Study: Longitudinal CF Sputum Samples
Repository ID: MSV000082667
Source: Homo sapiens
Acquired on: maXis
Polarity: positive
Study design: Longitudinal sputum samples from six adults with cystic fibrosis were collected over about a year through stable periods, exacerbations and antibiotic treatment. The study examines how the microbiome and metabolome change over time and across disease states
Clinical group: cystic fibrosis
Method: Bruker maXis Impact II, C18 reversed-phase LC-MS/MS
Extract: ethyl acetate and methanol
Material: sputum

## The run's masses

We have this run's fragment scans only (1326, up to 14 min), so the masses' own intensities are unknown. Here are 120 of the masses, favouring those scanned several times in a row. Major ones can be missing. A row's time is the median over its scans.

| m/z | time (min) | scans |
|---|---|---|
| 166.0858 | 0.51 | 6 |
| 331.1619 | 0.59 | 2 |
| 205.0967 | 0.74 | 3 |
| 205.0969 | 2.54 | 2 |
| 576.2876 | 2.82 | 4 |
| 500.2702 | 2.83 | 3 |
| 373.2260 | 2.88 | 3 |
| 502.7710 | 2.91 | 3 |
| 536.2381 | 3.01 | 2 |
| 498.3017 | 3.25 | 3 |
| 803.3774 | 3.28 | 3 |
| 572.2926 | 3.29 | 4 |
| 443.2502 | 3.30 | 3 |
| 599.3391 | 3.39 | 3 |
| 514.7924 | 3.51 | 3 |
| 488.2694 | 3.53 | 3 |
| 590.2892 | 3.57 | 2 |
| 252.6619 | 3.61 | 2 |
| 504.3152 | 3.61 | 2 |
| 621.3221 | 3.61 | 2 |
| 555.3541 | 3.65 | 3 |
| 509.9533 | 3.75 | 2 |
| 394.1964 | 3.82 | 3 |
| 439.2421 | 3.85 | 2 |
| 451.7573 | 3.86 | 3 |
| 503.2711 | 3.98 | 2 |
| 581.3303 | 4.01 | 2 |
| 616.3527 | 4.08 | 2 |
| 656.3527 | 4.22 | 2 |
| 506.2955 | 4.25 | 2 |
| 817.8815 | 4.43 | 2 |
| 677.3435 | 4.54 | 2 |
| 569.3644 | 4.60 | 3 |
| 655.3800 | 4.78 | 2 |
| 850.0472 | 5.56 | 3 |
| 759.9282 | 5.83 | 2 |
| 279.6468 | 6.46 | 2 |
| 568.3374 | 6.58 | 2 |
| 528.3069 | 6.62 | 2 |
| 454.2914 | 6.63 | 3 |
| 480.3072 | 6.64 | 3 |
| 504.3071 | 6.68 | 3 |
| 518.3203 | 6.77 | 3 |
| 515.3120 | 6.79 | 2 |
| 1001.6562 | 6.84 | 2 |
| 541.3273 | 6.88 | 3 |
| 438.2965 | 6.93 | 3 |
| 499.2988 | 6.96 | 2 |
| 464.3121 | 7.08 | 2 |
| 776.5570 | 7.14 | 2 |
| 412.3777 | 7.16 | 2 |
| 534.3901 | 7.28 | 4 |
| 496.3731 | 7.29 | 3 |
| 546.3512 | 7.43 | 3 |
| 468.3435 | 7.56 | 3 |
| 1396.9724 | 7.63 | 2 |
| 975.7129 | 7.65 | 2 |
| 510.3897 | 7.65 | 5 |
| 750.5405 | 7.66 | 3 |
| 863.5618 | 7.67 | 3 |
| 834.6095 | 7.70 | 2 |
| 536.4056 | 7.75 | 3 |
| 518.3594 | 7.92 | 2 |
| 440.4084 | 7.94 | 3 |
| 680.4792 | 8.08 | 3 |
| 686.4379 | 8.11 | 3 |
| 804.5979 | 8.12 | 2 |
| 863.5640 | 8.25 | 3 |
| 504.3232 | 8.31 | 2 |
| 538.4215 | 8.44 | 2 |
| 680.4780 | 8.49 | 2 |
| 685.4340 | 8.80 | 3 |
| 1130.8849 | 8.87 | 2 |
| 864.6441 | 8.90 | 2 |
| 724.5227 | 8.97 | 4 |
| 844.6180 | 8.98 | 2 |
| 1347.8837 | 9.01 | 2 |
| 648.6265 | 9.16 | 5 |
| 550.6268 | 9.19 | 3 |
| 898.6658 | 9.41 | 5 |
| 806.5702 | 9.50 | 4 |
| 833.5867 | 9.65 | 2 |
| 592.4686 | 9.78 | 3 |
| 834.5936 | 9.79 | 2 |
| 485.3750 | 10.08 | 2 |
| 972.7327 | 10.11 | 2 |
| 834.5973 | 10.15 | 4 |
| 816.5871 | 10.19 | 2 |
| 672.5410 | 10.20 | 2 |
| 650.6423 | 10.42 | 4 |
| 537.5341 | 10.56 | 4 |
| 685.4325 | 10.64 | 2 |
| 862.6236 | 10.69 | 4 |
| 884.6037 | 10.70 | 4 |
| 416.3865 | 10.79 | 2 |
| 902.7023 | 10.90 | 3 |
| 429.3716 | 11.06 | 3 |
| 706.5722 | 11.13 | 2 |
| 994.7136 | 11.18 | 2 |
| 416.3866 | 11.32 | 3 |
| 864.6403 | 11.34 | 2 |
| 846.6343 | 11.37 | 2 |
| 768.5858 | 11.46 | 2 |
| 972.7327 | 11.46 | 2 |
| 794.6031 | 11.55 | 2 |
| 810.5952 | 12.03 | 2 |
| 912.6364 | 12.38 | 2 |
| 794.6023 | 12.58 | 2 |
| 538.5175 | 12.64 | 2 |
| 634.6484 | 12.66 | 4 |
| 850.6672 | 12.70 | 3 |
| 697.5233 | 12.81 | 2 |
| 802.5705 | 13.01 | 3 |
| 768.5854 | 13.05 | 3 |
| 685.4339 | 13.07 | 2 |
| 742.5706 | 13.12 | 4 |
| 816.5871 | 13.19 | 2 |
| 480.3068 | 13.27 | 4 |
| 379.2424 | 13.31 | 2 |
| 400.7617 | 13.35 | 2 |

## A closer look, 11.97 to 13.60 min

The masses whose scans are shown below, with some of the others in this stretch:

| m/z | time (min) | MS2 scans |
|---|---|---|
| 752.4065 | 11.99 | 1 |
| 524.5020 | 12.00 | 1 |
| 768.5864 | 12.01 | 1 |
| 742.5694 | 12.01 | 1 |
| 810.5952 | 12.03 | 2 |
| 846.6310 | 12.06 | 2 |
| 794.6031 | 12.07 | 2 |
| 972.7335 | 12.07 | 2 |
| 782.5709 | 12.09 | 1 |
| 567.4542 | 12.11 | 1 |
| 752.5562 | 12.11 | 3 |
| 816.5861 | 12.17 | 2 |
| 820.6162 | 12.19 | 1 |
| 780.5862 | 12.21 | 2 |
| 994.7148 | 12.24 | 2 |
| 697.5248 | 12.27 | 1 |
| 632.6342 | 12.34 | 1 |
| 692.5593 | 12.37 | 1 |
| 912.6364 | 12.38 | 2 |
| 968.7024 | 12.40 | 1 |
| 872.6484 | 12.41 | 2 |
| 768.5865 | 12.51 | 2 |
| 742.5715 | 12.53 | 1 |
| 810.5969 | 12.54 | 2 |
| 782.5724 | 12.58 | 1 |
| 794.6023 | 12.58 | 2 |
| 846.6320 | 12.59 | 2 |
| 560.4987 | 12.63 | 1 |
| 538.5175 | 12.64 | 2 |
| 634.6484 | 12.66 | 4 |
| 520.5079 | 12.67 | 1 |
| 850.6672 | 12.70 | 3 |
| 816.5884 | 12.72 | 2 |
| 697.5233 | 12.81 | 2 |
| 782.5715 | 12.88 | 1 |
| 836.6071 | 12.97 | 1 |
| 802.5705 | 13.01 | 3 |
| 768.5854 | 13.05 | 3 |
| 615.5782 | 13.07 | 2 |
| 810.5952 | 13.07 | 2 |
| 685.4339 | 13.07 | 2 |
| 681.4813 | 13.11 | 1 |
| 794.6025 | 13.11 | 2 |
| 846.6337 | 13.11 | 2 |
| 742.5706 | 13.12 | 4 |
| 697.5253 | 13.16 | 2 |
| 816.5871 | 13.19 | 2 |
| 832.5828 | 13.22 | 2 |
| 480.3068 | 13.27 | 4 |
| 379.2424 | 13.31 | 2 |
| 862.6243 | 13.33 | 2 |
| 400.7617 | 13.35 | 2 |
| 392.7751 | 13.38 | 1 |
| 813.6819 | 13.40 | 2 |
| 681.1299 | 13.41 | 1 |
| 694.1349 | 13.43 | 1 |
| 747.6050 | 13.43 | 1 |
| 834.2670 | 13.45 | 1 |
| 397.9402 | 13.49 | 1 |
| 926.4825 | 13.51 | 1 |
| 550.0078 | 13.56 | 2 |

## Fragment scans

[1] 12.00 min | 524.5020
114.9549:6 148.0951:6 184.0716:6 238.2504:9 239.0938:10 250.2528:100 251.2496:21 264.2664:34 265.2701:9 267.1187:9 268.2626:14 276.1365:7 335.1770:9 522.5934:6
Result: Tentatively the lipid Cer 33:1;O2 (C33H65NO3, [M+H]+). (p = 0.58).
Peak assignments: 250.2528 C17H32N+ | 268.2626 C17H34NO+

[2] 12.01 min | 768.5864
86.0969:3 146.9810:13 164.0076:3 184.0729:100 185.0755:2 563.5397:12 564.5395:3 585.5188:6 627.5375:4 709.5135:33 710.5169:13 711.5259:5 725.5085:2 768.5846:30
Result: Probably PC O-36:4, C44H82NO7P, as [M+H]+. A better scan would help confirm this. (p = 0.76).
Peak assignments: 184.0729 C5H15NO4P+ | 563.5397 C37H71O3+ | 709.5135 C41H74O7P+ (C3H9N lost) | 768.5846 C44H83NO7P+ precursor

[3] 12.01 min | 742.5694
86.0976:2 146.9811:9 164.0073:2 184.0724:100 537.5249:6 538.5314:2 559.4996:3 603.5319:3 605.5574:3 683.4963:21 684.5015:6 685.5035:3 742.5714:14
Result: Probably PC O-34:3, C42H80NO7P, as [M+H]+. (p = 0.77).
Peak assignments: 184.0724 C5H15NO4P+ | 683.4963 C39H72O7P+ (C3H9N lost) | 742.5714 C42H81NO7P+ precursor

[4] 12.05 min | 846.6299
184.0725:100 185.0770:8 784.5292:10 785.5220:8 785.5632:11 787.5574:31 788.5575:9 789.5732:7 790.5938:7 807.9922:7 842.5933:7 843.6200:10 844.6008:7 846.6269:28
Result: Tentative composition C48H90NNaO7P+. Another ion of the same compound would help confirm this. (p = 0.74).
Peak assignments: 787.5574 C45H81NaO7P+ (C3H9N lost) | 788.5575 C44H80NNaO7P+ (C4H10 lost) | 789.5732 C45H83NaO7P+ (C3H7N lost) | 846.6269 C48H90NNaO7P+ precursor

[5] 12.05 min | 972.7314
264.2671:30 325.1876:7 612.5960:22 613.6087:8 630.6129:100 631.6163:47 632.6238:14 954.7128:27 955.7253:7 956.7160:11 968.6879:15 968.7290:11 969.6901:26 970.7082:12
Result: Composition C54H102NO13+; not identified further.

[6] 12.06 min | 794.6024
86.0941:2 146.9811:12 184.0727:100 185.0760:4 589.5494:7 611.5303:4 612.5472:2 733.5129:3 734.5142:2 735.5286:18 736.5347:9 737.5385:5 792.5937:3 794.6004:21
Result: Probably PC O-38:5, C46H84NO7P, as [M+H]+. A better scan would help confirm this. (p = 0.73).
Peak assignments: 184.0727 C5H15NO4P+ | 735.5286 C43H76O7P+ (C3H9N lost)

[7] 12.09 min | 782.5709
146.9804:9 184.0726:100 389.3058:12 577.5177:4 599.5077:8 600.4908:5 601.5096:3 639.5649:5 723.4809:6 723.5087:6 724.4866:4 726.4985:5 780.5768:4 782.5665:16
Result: Tentative composition C44H81NO8P+. A better scan would help confirm this. (p = 0.72).
Peak assignments: 184.0726 C5H15NO4P+ | 389.3058 C25H41O3+ | 577.5177 C37H69O4+ | 724.4866 C40H71NO8P+ (C4H10 lost) | 782.5665 C44H81NO8P+ precursor

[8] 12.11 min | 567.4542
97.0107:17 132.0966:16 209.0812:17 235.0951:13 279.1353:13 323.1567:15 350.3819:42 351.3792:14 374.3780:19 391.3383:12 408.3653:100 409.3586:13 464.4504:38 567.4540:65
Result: Tentative composition C33H63N2O3S+. A better scan would help confirm this.

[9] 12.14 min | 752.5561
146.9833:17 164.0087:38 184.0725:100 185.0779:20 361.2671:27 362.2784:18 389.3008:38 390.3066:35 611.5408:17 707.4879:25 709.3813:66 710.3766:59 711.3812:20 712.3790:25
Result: Composition C43H79NO7P+; not identified further.

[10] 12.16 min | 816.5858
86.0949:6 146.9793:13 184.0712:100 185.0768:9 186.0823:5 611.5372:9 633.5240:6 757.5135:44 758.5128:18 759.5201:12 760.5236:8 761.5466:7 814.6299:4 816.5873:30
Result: Composition C46H84NNaO7P+; not identified further. Another ion of the same compound would help confirm this.

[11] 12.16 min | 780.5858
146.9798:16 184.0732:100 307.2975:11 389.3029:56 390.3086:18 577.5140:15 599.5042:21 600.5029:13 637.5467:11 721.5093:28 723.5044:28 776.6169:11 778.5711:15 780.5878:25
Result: Tentative composition C45H83NO7P+.
Peak assignments: 184.0732 C5H15NO4P+ | 307.2975 C21H39O+ | 389.3029 C25H41O3+ | 780.5878 C45H83NO7P+ precursor

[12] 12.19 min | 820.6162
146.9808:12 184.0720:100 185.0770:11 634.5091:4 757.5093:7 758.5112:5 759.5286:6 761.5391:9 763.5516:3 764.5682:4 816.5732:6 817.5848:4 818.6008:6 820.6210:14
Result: Probably PC O-40:6, C48H86NO7P, as [M+H]+. A better scan would help confirm this. (p = 0.77).
Peak assignments: 184.0720 C5H15NO4P+ | 820.6210 C48H87NO7P+ precursor

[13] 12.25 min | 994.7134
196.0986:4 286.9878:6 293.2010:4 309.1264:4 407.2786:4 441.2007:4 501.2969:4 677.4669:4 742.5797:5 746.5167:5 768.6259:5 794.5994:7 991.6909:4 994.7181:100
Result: Probably Hex2Cer 42:2;O2, C54H101NO13, as [M+Na]+. Another ion of the same compound would help confirm this. (p = 0.77).
Peak assignments: 309.1264 C23H17O+ | 407.2786 C24H39O5+ | 746.5167 C41H73NNaO9+ | 794.5994 C42H84NO12+ | 994.7181 C54H101NNaO13+ precursor

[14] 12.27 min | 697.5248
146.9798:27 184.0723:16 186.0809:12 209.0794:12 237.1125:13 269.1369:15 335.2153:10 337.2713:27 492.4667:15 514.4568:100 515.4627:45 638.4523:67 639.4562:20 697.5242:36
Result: Tentatively the lipid SM 32:1;O2 (C37H75N2O6P, [M+Na]+). (p = 0.56).
Peak assignments: 514.4568 C32H61NNaO2+ (C5H14NO4P lost) | 638.4523 C34H66NNaO6P+ (C3H9N lost) | 697.5242 C37H75N2NaO6P+ precursor

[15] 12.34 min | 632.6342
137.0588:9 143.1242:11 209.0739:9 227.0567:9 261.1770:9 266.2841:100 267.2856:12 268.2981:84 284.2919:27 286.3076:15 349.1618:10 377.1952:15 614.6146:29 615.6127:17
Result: Tentative composition C42H82NO2+. (p = 0.74).
Peak assignments: 137.0588 C8H9O2+ | 266.2841 C18H36N+ | 268.2981 C18H38N+

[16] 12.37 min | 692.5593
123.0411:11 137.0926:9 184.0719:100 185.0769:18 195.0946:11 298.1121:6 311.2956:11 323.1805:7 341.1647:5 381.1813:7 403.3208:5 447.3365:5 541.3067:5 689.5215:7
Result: Probably PC O-30:0, C38H78NO7P, as [M+H]+. A better scan would help confirm this. (p = 0.74).
Peak assignments: 184.0719 C5H15NO4P+

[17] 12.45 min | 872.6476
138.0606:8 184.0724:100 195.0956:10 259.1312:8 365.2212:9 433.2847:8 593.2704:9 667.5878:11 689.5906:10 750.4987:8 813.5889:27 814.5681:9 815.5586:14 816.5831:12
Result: Tentative composition C52H91NO7P+. A better scan would help confirm this. (p = 0.72).
Peak assignments: 184.0724 C5H15NO4P+ | 259.1312 C16H19O3+ | 433.2847 C26H42O3P+

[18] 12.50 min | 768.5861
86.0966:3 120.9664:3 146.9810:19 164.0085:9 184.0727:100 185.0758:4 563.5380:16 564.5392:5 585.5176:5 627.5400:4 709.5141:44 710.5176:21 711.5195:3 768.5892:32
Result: Tentative composition C44H83NO7P+. A better scan would help confirm this. (p = 0.72).
Peak assignments: 184.0727 C5H15NO4P+ | 563.5380 C37H71O3+ | 709.5141 C41H74O7P+ (C3H9N lost) | 768.5892 C44H83NO7P+ precursor

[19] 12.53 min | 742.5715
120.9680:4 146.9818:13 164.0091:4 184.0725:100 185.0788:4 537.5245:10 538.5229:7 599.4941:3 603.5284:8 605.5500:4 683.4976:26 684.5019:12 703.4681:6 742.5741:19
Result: Probably PC O-34:3, C42H80NO7P, as [M+H]+. (p = 0.76).
Peak assignments: 120.9680 C2H2O4P+ | 184.0725 C5H15NO4P+ | 537.5245 C35H69O3+ | 683.4976 C39H72O7P+ (C3H9N lost) | 742.5741 C42H81NO7P+ precursor

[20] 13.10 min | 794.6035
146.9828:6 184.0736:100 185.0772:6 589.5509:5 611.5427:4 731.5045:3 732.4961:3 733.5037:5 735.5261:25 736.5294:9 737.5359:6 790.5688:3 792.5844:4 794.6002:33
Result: Probably PC O-38:5, C46H84NO7P, as [M+H]+. A better scan would help confirm this. (p = 0.79).
Peak assignments: 184.0736 C5H15NO4P+ | 794.6002 C46H85NO7P+ precursor

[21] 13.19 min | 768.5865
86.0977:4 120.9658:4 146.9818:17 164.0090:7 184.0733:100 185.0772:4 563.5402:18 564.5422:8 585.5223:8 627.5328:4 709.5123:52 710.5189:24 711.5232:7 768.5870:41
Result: Tentative composition C44H83NO7P+. A better scan would help confirm this. (p = 0.82).
Peak assignments: 184.0733 C5H15NO4P+ | 563.5402 C37H71O3+ | 585.5223 C39H69O3+ (C5H14NO4P lost) | 709.5123 C41H74O7P+ (C3H9N lost) | 768.5870 C44H83NO7P+ precursor

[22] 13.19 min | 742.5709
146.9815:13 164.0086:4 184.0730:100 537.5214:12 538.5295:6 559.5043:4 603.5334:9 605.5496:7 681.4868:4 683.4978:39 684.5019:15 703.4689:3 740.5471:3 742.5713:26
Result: Probably PC O-34:3, C42H80NO7P, as [M+H]+. (p = 0.76).
Peak assignments: 184.0730 C5H15NO4P+ | 537.5214 C35H69O3+ | 603.5334 C39H71O4+ (C3H10NO3P lost) | 605.5496 C39H73O4+ (C3H8NO3P lost) | 683.4978 C39H72O7P+ (C3H9N lost) | 742.5713 C42H81NO7P+ precursor

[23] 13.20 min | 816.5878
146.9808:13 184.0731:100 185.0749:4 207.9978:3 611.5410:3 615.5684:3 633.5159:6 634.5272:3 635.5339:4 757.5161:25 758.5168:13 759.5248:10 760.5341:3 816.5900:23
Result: Appears at about the same time as scan 20, and together they fit one molecule, C46H84NO7P, as [M+H]+ there and [M+Na]+ here. That would make the ion C46H84NNaO7P+.
Peak assignments: 146.9808 C2H5NaO4P+ | 758.5168 C43H76NaO7P+• | 759.5248 C43H77NaO7P+ (C3H7N lost) | 816.5900 C46H84NNaO7P+ precursor

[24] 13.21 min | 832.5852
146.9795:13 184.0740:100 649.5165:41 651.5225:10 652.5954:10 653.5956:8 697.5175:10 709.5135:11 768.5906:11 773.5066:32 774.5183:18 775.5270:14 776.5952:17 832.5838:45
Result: Tentative composition C48H83NO8P+. A better scan would help confirm this. (p = 0.81).
Peak assignments: 709.5135 C41H74O7P+ (C7H9NO lost) | 773.5066 C45H74O8P+ (C3H9N lost) | 774.5183 C45H75O8P+• | 775.5270 C45H76O8P+ (C3H7N lost) | 776.5952 C46H83NO6P+ (C2O2 lost) | 832.5838 C48H83NO8P+ precursor

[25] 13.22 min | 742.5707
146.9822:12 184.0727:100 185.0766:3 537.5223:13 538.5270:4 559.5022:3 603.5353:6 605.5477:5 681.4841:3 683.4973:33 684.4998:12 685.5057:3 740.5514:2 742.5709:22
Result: Probably PC O-34:3, C42H80NO7P, as [M+H]+. (p = 0.77).
Peak assignments: 184.0727 C5H15NO4P+ | 537.5223 C35H69O3+ | 603.5353 C39H71O4+ (C3H10NO3P lost) | 605.5477 C39H73O4+ (C3H8NO3P lost) | 683.4973 C39H72O7P+ (C3H9N lost) | 742.5709 C42H81NO7P+ precursor

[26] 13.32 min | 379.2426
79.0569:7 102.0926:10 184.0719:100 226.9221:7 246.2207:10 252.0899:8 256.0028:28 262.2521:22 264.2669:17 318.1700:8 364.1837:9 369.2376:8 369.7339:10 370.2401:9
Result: No confident match or formula.

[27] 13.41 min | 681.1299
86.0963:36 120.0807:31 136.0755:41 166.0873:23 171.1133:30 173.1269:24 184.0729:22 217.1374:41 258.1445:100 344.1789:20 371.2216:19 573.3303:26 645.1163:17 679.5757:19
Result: By mass alone: 136.0755 C8H10NO+, 120.0807 C8H10N+, 86.0963 C5H12N+. Often a marker: 136.0755 (tyrosine immonium), 120.0807 (phenylalanine immonium); isomers are possible.

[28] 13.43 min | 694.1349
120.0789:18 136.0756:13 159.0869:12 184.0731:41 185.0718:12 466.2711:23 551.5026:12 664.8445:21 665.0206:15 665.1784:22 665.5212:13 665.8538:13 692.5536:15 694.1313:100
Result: By mass alone: 136.0756 C8H10NO+. Often a marker: 136.0756 (tyrosine immonium); isomers are possible.

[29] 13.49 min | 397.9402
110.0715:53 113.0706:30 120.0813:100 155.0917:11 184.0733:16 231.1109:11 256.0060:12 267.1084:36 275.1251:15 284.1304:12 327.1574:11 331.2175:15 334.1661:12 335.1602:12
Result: By mass alone: 155.0917 C6H11N4O+, 113.0706 C5H9N2O+.

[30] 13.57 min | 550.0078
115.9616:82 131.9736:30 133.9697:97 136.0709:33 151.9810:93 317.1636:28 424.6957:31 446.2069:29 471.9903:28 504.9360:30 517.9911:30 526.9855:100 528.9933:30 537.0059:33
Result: Reads as inorganic or metal-containing ion. A better scan would help confirm this. (p = 0.68)

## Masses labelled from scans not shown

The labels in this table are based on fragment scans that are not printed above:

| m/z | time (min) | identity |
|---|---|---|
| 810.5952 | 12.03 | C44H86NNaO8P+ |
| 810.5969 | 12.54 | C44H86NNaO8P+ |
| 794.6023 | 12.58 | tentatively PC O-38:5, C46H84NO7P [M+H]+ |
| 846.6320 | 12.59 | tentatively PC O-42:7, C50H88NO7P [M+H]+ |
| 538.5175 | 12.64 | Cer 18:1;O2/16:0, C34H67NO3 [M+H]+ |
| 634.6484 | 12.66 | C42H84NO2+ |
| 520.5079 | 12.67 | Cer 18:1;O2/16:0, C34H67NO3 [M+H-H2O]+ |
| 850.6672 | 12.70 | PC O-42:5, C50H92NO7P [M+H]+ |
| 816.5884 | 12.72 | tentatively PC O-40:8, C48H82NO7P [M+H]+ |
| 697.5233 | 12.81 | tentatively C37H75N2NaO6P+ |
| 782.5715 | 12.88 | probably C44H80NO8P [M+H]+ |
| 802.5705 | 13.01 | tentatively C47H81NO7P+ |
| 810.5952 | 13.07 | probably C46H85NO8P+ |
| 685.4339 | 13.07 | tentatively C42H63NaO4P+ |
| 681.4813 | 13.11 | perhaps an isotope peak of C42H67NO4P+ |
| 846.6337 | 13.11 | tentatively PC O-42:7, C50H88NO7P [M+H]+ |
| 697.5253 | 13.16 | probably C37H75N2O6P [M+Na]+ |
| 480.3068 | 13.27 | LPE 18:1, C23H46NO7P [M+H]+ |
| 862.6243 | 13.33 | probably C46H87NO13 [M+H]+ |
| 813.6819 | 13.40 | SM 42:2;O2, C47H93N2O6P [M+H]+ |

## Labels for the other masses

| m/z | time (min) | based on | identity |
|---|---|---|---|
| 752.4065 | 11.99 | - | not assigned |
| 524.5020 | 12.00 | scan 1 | tentatively Cer 33:1;O2, C33H65NO3 [M+H]+ |
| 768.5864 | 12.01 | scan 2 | likely PC O-36:4, C44H82NO7P [M+H]+ |
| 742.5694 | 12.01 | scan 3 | likely PC O-34:3, C42H80NO7P [M+H]+ |
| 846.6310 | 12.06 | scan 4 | tentatively C48H90NNaO7P+ |
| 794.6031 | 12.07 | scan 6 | likely PC O-38:5, C46H84NO7P [M+H]+ |
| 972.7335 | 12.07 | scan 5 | probably C54H102NO13+ |
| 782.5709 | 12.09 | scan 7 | tentatively C44H81NO8P+ |
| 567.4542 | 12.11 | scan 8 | tentatively C33H63N2O3S+ |
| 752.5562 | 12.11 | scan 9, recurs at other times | probably C43H79NO7P+ (perhaps background, or a peak's tail) |
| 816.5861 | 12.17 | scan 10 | probably C46H84NNaO7P+ |
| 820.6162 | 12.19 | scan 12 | likely PC O-40:6, C48H86NO7P [M+H]+ |
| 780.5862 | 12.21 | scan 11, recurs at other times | tentatively C45H83NO7P+ (perhaps background, or a peak's tail) |
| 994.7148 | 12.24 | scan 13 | likely Hex2Cer 42:2;O2, C54H101NO13 [M+Na]+ |
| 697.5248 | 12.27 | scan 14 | tentatively SM 32:1;O2, C37H75N2O6P [M+Na]+ |
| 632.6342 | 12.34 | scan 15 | tentatively C42H82NO2+ |
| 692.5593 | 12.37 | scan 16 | likely PC O-30:0, C38H78NO7P [M+H]+ |
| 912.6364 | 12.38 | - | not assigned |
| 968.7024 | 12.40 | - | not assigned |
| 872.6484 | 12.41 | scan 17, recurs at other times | tentatively C52H91NO7P+ (perhaps background, or a peak's tail) |
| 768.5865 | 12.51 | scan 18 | tentatively C44H83NO7P+ |
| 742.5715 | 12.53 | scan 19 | likely PC O-34:3, C42H80NO7P [M+H]+ |
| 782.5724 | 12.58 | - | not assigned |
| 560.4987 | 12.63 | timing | probably [M+Na]+ of the molecule that gives 538.5175 (Cer 18:1;O2/16:0) |
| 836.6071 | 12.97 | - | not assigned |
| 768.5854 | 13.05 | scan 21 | tentatively C44H83NO7P+ |
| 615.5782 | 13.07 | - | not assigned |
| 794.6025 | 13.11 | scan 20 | likely PC O-38:5, C46H84NO7P [M+H]+ |
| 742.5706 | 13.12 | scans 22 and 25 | likely PC O-34:3, C42H80NO7P [M+H]+ |
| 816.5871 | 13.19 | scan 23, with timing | probably [M+Na]+ of the molecule that gives 794.6025 (likely PC O-38:5) |
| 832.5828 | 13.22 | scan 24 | tentatively C48H83NO8P+ |
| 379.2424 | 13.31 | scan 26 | not assigned |
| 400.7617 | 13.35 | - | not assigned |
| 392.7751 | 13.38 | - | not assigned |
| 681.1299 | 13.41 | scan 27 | not assigned |
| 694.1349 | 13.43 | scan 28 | not assigned |
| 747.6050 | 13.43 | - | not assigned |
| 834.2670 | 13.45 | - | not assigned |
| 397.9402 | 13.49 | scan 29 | not assigned |
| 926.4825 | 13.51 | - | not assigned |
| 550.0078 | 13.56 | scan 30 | probably an inorganic or metal-containing ion |

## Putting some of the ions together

- At 12.64 min, 2 masses probably come from one molecule, Cer 18:1;O2/16:0 (C34H67NO3): 538.5175 [M+H]+ and 560.4987 [M+Na]+.
- At 13.11 min, 2 masses probably come from one molecule, likely PC O-38:5 (C46H84NO7P): 794.6025 [M+H]+ and 816.5871 [M+Na]+.